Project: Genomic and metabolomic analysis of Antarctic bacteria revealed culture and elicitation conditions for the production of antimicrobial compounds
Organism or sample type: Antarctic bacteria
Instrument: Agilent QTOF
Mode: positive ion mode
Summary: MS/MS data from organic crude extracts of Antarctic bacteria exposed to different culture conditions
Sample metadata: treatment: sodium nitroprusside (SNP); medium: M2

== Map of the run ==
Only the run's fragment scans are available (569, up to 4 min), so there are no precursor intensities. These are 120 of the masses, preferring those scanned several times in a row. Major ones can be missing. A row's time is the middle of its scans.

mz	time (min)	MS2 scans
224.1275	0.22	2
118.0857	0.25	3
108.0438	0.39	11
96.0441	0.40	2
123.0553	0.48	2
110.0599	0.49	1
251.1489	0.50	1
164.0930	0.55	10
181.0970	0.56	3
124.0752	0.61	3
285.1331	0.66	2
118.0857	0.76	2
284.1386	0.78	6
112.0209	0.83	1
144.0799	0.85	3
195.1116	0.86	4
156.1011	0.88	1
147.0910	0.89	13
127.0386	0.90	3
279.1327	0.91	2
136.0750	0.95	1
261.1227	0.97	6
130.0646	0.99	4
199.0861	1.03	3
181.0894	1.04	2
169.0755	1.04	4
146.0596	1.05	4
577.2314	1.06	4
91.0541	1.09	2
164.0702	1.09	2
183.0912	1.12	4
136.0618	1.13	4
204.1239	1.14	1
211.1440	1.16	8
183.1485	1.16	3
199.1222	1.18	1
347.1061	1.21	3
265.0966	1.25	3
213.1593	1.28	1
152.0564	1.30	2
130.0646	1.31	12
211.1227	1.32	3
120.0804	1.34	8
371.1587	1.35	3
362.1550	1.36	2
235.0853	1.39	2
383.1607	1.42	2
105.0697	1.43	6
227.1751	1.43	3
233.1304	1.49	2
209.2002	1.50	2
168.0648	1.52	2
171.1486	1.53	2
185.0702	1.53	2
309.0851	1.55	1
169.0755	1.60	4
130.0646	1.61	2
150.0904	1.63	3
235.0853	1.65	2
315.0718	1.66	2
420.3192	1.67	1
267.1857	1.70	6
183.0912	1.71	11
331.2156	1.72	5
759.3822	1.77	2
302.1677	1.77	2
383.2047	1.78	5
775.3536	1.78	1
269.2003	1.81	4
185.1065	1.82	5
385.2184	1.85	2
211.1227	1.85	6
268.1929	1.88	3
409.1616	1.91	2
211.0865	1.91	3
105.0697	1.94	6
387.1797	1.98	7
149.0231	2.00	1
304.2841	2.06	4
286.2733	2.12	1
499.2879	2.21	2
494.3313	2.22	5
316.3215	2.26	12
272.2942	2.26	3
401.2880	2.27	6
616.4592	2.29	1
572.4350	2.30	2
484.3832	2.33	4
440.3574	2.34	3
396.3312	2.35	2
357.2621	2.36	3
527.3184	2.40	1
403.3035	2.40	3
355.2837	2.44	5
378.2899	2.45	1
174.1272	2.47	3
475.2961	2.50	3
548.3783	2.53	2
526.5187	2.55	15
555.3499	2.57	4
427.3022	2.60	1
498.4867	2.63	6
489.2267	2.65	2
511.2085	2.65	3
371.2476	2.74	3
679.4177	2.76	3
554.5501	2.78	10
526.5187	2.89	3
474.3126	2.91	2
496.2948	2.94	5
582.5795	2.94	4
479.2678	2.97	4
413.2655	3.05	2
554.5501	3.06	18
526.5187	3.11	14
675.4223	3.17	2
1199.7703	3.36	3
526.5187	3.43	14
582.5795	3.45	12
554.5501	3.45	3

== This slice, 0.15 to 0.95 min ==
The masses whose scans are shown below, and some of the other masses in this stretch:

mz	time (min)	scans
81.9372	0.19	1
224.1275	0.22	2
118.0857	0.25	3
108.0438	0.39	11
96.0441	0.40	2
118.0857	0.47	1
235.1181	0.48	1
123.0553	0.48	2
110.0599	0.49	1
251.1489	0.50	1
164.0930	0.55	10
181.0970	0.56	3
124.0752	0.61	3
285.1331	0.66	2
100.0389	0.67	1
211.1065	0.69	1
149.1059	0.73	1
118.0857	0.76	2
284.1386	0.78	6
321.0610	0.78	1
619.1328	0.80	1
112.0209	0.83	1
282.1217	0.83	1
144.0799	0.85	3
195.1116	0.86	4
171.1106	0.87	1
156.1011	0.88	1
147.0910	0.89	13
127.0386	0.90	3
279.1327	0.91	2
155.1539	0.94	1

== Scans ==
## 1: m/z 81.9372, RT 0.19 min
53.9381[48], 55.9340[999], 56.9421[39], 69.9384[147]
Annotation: Likely inorganic or metal-containing ion. Estimated probability 0.80.

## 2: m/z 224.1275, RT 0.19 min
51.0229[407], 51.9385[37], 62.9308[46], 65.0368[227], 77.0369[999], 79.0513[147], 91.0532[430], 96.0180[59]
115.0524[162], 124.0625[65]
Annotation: The ion is C12H18NO3+. This scan alone may not settle the call. Estimated probability 0.98.
Peaks: m/z 115.0524 C9H7+; m/z 91.0532 C7H7+; m/z 77.0369 C6H5+; m/z 65.0368 C5H5+; m/z 51.0229 C4H3+

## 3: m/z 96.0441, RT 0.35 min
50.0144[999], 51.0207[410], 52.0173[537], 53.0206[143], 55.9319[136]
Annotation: Likely formula C5H5NO ([M+H]+, ion C5H6NO+). Estimated probability 0.89.
Peaks: m/z 52.0173 C3H2N+ loss of C2H4O
Chance of each structure for C5H5NO [M+H]+: 0.35 2-Pyridone, O=c1cccc[nH]1; 0.06 pyran-4-imine, N=c1ccocc1; 0.05 4-Pyridinol, O=c1cc[nH]cc1; 0.03 3-hydroxypyridine, Oc1cccnc1; 0.51 something else

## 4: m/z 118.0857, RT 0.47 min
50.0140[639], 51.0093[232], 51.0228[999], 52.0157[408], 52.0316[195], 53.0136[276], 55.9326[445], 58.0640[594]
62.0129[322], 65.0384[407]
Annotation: Tentative composition C5H12NO2+. Estimated probability 0.57.
Peaks: m/z 65.0384 C5H5+ loss of 2 H2O + NH3; m/z 58.0640 C3H8N+ loss of C2H4O2; m/z 51.0228 C4H3+

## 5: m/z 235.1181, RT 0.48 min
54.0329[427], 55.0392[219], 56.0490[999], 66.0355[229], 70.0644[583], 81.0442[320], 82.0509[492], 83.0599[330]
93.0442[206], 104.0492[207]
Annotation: [M+H]+ of C11H14N4O2; a weak lead is Cyclo(his-pro), O=C1C(Cc2cnc[nH]2)N=C(O)C2CCCN12 or something close to it. Estimated probability 0.66. Class: Carboxylic acids and derivatives.
Peaks: m/z 104.0492 C7H6N+; m/z 93.0442 C5H5N2+; m/z 83.0599 C4H7N2+; m/z 81.0442 C4H5N2+; m/z 70.0644 C4H8N+; m/z 56.0490 C3H6N+; m/z 54.0329 C3H4N+
Chance of each structure for C11H14N4O2 [M+H]+: 0.34 Cyclo(his-pro), O=C1C(Cc2cnc[nH]2)N=C(O)C2CCCN12; 0.66 something else

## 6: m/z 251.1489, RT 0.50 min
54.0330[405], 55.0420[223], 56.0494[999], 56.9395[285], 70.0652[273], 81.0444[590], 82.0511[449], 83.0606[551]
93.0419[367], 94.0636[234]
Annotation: By mass alone: 83.0606 C4H7N2+, 70.0652 C4H8N+, 56.0494 C3H6N+, 54.0330 C3H4N+. Commonly read as 70.0652 (proline immonium), though other structures fit. Ranked ion formulas (unconfirmed): C12H19N4O2+, score 0.09.

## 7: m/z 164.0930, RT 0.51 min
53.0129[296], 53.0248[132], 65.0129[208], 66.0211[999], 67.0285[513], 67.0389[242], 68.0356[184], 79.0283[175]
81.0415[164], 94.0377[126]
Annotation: Likely 6-dimethylaminopurine, CN(C)c1ncnc2nc[nH]c12 (C7H9N5, [M+H]+). Estimated probability 0.85.
Peaks: m/z 79.0283 C4H3N2+ loss of C3H7N3; m/z 67.0285 C3H3N2+ loss of C4H7N3; m/z 65.0129 C3HN2+ loss of C4H9N3; m/z 53.0129 C2HN2+
Chance of each structure for C7H9N5 [M+H]+: 0.85 6-dimethylaminopurine, CN(C)c1ncnc2nc[nH]c12; 0.15 something else

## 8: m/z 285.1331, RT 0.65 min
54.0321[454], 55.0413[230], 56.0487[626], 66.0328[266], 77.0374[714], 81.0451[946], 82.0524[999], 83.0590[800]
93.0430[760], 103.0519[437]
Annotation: By mass alone: 81.0451 C4H5N2+, 56.0487 C3H6N+, 54.0321 C3H4N+. Ranked ion formulas (unconfirmed): C15H17N4O2+, score 0.47.

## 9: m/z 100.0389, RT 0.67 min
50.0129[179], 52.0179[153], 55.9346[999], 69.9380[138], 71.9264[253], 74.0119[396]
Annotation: The ion is C4H6NO2+. This scan alone may not settle the call. Much of the strong signal is not assigned to this ion.

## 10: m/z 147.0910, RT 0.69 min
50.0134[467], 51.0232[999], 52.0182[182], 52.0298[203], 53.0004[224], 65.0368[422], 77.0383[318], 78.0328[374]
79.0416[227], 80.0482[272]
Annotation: [M+H]+ of C9H10N2; best candidate, uncertain: Dimethylbenzimidazole, Cc1cc2nc[nH]c2cc1C. Estimated probability 0.51.
Peaks: m/z 80.0482 C5H6N+ loss of C4H5N; m/z 78.0328 C5H4N+ loss of C4H7N; m/z 77.0383 C6H5+ loss of C3H6N2; m/z 65.0368 C5H5+ loss of C4H6N2; m/z 52.0182 C3H2N+ loss of C6H9N; m/z 51.0232 C4H3+ loss of C5H8N2
Chance of each structure for C9H10N2 [M+H]+: 0.51 Dimethylbenzimidazole, Cc1cc2nc[nH]c2cc1C; 0.06 1,3-Dimethylpyrrolo[1,2-a]pyrazine, Cc1cn2cccc2c(C)n1; 0.05 3,4-Dimethylpyrrolo[1,2-a]pyrazine, Cc1ncc2cccn2c1C; 0.38 something else

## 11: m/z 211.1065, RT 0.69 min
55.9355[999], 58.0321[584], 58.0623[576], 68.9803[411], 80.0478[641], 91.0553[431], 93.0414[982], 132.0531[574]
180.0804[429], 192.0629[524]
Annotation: Tentative composition C10H15N2O3+. This scan alone may not settle the call.

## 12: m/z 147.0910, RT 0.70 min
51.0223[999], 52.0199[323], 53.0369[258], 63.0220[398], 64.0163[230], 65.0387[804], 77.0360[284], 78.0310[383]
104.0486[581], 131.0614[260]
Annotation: [M+H]+ of C9H10N2; best candidate, uncertain: Dimethylbenzimidazole, Cc1cc2nc[nH]c2cc1C. Estimated probability 0.50.
Peaks: m/z 131.0614 C8H7N2+ loss of CH4; m/z 104.0486 C7H6N+ loss of C2H5N; m/z 65.0387 C5H5+ loss of C4H6N2; m/z 64.0163 C4H2N+ loss of C5H9N; m/z 63.0220 C5H3+ loss of C4H8N2; m/z 53.0369 C4H5+ loss of C5H6N2; m/z 51.0223 C4H3+ loss of C5H8N2
Chance of each structure for C9H10N2 [M+H]+: 0.50 Dimethylbenzimidazole, Cc1cc2nc[nH]c2cc1C; 0.06 1,3-Dimethylpyrrolo[1,2-a]pyrazine, Cc1cn2cccc2c(C)n1; 0.05 3,4-Dimethylpyrrolo[1,2-a]pyrazine, Cc1ncc2cccn2c1C; 0.39 something else

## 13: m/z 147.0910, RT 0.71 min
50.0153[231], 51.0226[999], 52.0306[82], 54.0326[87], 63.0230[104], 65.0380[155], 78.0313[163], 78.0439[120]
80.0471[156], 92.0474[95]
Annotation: Likely formula C9H10N2 ([M+H]+, ion C9H11N2+). Estimated probability 0.79.
Peaks: m/z 65.0380 C5H5+ loss of C4H6N2; m/z 63.0230 C5H3+ loss of C4H8N2; m/z 54.0326 C3H4N+ loss of C6H7N; m/z 51.0226 C4H3+ loss of C5H8N2
Chance of each structure for C9H10N2 [M+H]+: 0.50 Dimethylbenzimidazole, Cc1cc2nc[nH]c2cc1C; 0.06 1,3-Dimethylpyrrolo[1,2-a]pyrazine, Cc1cn2cccc2c(C)n1; 0.05 3,4-Dimethylpyrrolo[1,2-a]pyrazine, Cc1ncc2cccn2c1C; 0.39 something else

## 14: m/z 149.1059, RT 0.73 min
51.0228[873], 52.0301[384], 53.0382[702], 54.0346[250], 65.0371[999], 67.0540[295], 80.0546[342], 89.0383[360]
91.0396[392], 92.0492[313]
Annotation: Tentative composition C9H13N2+. Estimated probability 0.57.
Peaks: m/z 92.0492 C6H6N+ loss of C3H7N; m/z 89.0383 C7H5+ loss of C2H8N2; m/z 67.0540 C5H7+ loss of C4H6N2; m/z 65.0371 C5H5+ loss of C4H8N2; m/z 54.0346 C3H4N+ loss of C6H9N; m/z 53.0382 C4H5+ loss of C5H8N2; m/z 51.0228 C4H3+ loss of C5H10N2
Chance of each structure for C9H12N2 [M+H]+: 0.07 N-(propan-2-ylideneamino)aniline, CC(C)=NNc1ccccc1; 0.05 pentacyclo[4.3.0.02,5.03,8.04,7]nonane-2,4-diamine, NC12C3CC4C5C3C1C5(N)C42; 0.04 4-methyl-1,6,7,8-tetrahydrocyclopenta[d]diazepine, CC1=CC2=C(CCC2)CN=N1; 0.84 something else

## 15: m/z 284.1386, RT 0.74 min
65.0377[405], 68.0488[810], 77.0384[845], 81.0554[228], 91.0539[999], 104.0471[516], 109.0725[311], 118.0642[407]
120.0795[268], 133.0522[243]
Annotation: Likely formula C16H17N3O2 ([M+H]+, ion C16H18N3O2+). Estimated probability 0.78.
Peaks: m/z 120.0795 C8H10N+; m/z 118.0642 C8H8N+; m/z 91.0539 C7H7+; m/z 77.0384 C6H5+; m/z 68.0488 C4H6N+; m/z 65.0377 C5H5+

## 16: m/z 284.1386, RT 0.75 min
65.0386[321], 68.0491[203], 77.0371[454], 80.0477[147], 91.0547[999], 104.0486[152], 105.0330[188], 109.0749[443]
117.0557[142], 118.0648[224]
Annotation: Likely formula C16H17N3O2 ([M+H]+, ion C16H18N3O2+). Estimated probability 0.78.
Peaks: m/z 118.0648 C8H8N+; m/z 109.0749 C6H9N2+; m/z 105.0330 C7H5O+; m/z 104.0486 C7H6N+; m/z 91.0547 C7H7+; m/z 80.0477 C5H6N+; m/z 77.0371 C6H5+; m/z 68.0491 C4H6N+; m/z 65.0386 C5H5+

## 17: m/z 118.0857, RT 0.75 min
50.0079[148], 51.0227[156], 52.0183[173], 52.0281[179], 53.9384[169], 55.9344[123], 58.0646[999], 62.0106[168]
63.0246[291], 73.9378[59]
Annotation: The ion is C5H12NO2+. This scan alone may not settle the call. Estimated probability 0.98.
Peaks: m/z 58.0646 C3H8N+ loss of C2H4O2; m/z 52.0183 C3H2N+; m/z 51.0227 C4H3+

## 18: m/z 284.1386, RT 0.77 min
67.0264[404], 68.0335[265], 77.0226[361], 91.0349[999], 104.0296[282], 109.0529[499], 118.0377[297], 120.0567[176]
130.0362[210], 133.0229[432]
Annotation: The ion is C16H18N3O2+. This scan alone may not settle the call. Much of the strong signal is not assigned to this ion.

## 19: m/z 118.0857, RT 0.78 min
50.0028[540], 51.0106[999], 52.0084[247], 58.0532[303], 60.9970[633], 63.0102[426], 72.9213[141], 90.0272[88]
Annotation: Tentative composition C5H12NO2+.

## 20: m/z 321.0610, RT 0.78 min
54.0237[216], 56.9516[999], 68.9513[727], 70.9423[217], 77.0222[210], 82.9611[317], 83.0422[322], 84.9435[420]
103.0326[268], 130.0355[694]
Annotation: By mass alone: 77.0222 C2H5O3+.

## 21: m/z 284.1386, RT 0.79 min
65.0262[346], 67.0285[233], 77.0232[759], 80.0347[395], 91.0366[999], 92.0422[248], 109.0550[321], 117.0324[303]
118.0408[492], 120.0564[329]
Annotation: Likely formula C16H17N3O2 ([M+H]+, ion C16H18N3O2+). This scan alone may not settle the call. Estimated probability 0.75.
Peaks: m/z 117.0324 C8H5O+; m/z 67.0285 C3H3N2+

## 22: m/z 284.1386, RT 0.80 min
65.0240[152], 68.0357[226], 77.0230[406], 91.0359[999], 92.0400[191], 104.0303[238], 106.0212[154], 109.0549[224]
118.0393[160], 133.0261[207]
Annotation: Likely formula C16H17N3O2 ([M+H]+, ion C16H18N3O2+). This scan alone may not settle the call. Estimated probability 0.75.
Peaks: m/z 118.0393 C6H4N3+

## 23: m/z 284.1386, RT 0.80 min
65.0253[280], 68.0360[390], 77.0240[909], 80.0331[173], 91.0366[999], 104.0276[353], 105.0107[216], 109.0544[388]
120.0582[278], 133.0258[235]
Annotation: The ion is C16H18N3O2+. This scan alone may not settle the call. Much of the strong signal is not assigned to this ion.

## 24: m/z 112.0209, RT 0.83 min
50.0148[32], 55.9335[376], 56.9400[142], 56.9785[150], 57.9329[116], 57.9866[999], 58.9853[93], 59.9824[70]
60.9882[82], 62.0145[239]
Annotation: Likely inorganic or metal-containing ion. Estimated probability 0.80.

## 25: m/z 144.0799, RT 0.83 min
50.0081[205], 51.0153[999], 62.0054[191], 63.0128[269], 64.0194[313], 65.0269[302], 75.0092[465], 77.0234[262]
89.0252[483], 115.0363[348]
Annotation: The ion is C10H10N+. This scan alone may not settle the call. Much of the strong signal is not assigned to this ion.

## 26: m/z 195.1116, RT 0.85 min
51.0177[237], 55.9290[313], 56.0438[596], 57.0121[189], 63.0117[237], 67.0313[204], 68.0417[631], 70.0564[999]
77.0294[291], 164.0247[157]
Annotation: The ion is C10H15N2O2+. This scan alone may not settle the call. Much of the strong signal is not assigned to this ion.

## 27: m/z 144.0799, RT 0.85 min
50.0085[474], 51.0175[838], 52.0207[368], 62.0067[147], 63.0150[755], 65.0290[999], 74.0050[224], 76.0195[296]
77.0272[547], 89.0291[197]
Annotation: The ion is C10H10N+. This scan alone may not settle the call. Much of the strong signal is not assigned to this ion.

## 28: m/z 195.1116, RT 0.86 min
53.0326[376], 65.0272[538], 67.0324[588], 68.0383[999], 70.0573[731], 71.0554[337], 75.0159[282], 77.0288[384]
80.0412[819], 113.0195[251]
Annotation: Tentative composition C10H15N2O2+. This scan alone may not settle the call. Much of the strong signal is not assigned to this ion.

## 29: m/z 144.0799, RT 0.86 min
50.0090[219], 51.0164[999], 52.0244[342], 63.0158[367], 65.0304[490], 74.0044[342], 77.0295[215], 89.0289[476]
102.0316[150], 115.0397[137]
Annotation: The ion is C10H10N+. This scan alone may not settle the call. Much of the strong signal is not assigned to this ion.

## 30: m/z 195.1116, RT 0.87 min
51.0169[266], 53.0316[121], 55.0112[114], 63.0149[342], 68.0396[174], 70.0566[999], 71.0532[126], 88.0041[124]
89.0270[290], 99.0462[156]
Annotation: Tentative composition C10H15N2O2+. This scan alone may not settle the call. Much of the strong signal is not assigned to this ion.

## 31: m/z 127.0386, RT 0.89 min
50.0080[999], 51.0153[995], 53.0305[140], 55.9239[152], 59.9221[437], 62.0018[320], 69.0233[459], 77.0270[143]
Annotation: Tentative composition C6H7O3+. This scan alone may not settle the call. Much of the strong signal is not assigned to this ion.

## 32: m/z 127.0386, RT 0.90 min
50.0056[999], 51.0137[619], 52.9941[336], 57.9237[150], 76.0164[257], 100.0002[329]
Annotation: Tentative composition C6H7O3+. This scan alone may not settle the call. Much of the strong signal is not assigned to this ion.

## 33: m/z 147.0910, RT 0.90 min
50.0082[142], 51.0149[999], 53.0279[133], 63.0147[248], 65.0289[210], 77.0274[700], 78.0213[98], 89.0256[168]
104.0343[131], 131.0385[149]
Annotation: The ion is C9H11N2+. This scan alone may not settle the call. Much of the strong signal is not assigned to this ion.

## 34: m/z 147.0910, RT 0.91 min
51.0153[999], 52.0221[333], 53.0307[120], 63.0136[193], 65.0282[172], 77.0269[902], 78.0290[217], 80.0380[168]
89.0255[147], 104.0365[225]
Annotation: Tentative composition C9H11N2+. Much of the strong signal is not assigned to this ion.

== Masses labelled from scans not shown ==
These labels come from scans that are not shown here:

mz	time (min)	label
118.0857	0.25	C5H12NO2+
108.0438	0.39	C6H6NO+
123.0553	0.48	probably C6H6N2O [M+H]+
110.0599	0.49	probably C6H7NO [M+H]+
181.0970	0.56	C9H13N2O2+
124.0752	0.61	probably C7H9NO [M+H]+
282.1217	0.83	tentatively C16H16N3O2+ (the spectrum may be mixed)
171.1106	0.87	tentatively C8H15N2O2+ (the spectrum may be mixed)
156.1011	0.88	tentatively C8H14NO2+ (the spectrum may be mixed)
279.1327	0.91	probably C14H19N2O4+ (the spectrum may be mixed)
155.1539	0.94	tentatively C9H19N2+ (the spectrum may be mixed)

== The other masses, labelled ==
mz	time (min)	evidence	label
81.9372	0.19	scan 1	probably an inorganic or metal-containing ion
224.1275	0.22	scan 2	probably C12H18NO3+
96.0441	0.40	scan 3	probably C5H5NO [M+H]+
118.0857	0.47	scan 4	tentatively C5H12NO2+
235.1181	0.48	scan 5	tentatively Cyclo(his-pro) or an isomer, C11H14N4O2 [M+H]+
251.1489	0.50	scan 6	unknown
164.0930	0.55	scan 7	likely 6-dimethylaminopurine, C7H9N5 [M+H]+
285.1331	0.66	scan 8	unknown
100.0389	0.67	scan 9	probably C4H6NO2+ (the spectrum may be mixed)
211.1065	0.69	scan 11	tentatively C10H15N2O3+
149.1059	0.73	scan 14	tentatively C9H13N2+
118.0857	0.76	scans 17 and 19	probably C5H12NO2+
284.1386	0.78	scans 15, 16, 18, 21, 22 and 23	probably C16H17N3O2 [M+H]+
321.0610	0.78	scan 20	unknown
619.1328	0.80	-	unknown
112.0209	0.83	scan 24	probably an inorganic or metal-containing ion
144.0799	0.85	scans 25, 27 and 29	probably C10H10N+ (the spectrum may be mixed)
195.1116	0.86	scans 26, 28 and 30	probably C10H15N2O2+ (the spectrum may be mixed)
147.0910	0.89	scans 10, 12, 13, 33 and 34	tentatively Dimethylbenzimidazole, C9H10N2 [M+H]+
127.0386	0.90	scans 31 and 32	tentatively C6H7O3+ (the spectrum may be mixed)